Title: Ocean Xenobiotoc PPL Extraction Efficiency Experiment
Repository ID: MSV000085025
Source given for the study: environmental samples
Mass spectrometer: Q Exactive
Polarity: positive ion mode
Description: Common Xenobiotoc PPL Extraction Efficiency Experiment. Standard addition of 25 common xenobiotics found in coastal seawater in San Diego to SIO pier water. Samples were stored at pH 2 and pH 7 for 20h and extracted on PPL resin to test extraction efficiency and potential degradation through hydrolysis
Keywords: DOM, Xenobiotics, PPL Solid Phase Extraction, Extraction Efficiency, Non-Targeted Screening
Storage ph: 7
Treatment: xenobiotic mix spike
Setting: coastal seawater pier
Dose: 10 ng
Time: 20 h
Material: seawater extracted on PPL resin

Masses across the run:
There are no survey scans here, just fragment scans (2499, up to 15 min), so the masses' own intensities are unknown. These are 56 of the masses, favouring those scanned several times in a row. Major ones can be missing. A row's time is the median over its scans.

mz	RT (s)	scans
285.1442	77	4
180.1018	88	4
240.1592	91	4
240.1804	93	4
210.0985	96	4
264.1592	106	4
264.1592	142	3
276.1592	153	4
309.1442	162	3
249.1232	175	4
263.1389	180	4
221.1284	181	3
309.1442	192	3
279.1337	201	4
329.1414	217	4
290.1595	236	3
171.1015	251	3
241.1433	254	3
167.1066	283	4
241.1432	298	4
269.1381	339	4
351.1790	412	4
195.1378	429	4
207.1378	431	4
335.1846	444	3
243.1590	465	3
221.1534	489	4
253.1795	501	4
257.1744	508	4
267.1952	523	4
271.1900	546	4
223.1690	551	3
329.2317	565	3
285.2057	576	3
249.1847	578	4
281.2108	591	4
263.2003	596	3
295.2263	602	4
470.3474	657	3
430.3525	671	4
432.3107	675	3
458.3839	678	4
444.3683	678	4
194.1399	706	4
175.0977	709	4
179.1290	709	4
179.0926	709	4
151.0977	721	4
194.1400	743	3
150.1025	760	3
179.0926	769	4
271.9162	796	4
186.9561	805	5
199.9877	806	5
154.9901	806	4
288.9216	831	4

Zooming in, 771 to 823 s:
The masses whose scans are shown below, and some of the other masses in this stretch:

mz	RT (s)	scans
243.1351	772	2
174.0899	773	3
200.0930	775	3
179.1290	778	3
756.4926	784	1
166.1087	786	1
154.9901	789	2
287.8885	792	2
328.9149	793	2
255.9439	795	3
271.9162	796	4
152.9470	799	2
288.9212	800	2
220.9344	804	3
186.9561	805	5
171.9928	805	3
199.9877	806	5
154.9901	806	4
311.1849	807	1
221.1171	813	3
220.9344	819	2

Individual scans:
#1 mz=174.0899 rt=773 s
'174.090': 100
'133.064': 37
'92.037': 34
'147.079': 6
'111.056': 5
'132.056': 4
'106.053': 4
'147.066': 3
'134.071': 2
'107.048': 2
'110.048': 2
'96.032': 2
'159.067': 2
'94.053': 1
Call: Neutral losses: HCN to 147.079. By mass alone: 147.066 C7H7N4+, 134.071 C7H8N3+, 132.056 C7H6N3+. No formula scored well. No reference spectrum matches.

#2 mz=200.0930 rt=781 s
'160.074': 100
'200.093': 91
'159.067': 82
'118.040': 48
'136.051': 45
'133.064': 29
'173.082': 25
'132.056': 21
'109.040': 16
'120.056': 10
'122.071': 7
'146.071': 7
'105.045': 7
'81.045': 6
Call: Ion formula C10H10N5+; adduct and structure open.
Peak formulas, by exact mass:
81.045 = C4H5N2+
105.045 = C6H5N2+
118.040 = C6H4N3+
120.056 = C6H6N3+
122.071 = C6H8N3+
132.056 = C7H6N3+
133.064 = C7H7N3+•
146.071 = C8H8N3+
159.067 = C8H7N4+
160.074 = C8H8N4+•
173.082 = C9H9N4+
200.093 = precursor

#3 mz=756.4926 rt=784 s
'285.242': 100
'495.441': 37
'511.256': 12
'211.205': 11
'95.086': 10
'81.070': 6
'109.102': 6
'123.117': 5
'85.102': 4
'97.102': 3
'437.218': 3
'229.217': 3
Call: Level 3: SQDG 14:0_14:0 | C37H70O12S | [M+NH4]+.
Peak formulas, by exact mass:
81.070 = C6H9+
85.102 = C6H13+
95.086 = C7H11+
109.102 = C8H13+
123.117 = C9H15+
211.205 = C14H27O+
285.242 = C17H33O3+
495.441 = C31H59O4+

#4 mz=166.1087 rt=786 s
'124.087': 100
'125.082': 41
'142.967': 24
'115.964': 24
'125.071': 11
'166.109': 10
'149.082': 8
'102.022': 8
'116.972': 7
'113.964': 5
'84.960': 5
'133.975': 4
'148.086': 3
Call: Ion formula C7H12N5+; adduct and structure open.
Peak formulas, by exact mass:
124.087 = C6H10N3+
125.082 = C5H9N4+
149.082 = C7H9N4+
166.109 = precursor

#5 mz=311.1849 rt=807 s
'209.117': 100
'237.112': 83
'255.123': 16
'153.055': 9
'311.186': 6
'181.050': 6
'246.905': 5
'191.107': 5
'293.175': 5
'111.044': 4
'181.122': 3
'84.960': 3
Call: Likely formula C17H26O5 ([M+H]+, ion C17H27O5+).
Peak formulas, by exact mass:
111.044 = C6H7O2+
153.055 = C8H9O3+
181.050 = C9H9O4+
191.107 = C12H15O2+
209.117 = C12H17O3+
237.112 = C13H17O4+
255.123 = C13H19O5+
293.175 = C17H25O4+
311.186 = precursor

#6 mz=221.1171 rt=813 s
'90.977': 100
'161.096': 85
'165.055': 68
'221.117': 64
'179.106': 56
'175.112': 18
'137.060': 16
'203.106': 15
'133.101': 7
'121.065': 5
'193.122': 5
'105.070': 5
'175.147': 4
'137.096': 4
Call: Ion formula C13H17O3+; adduct and structure open.
Peak formulas, by exact mass:
105.070 = C8H9+
121.065 = C8H9O+
137.060 = C8H9O2+
161.096 = C11H13O+
165.055 = C9H9O3+
175.112 = C12H15O+
179.106 = C11H15O2+
193.122 = C12H17O2+
221.117 = precursor

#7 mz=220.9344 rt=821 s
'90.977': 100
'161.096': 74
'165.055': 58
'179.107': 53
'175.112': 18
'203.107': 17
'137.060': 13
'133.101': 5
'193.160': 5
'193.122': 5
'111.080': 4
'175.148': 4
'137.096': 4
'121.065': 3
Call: No formula scored well. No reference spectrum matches.

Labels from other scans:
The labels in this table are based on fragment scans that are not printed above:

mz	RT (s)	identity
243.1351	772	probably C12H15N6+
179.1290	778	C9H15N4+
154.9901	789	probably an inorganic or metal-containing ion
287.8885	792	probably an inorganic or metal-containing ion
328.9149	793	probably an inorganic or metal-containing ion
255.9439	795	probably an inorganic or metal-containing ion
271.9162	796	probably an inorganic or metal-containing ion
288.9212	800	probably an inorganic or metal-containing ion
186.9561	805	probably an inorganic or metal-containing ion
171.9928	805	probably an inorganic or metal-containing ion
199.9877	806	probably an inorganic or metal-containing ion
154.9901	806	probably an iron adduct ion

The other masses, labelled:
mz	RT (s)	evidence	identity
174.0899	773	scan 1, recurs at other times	unknown (perhaps background, or a peak's tail)
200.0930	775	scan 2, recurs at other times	C10H10N5+ (perhaps background, or a peak's tail)
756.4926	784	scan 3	SQDG 14:0_14:0, C37H70O12S [M+NH4]+
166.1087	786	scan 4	C7H12N5+
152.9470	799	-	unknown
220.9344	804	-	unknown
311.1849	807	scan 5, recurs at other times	probably C17H26O5 [M+H]+ (perhaps background, or a peak's tail)
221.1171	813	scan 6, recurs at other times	C13H17O3+ (perhaps background, or a peak's tail)
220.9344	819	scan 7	unknown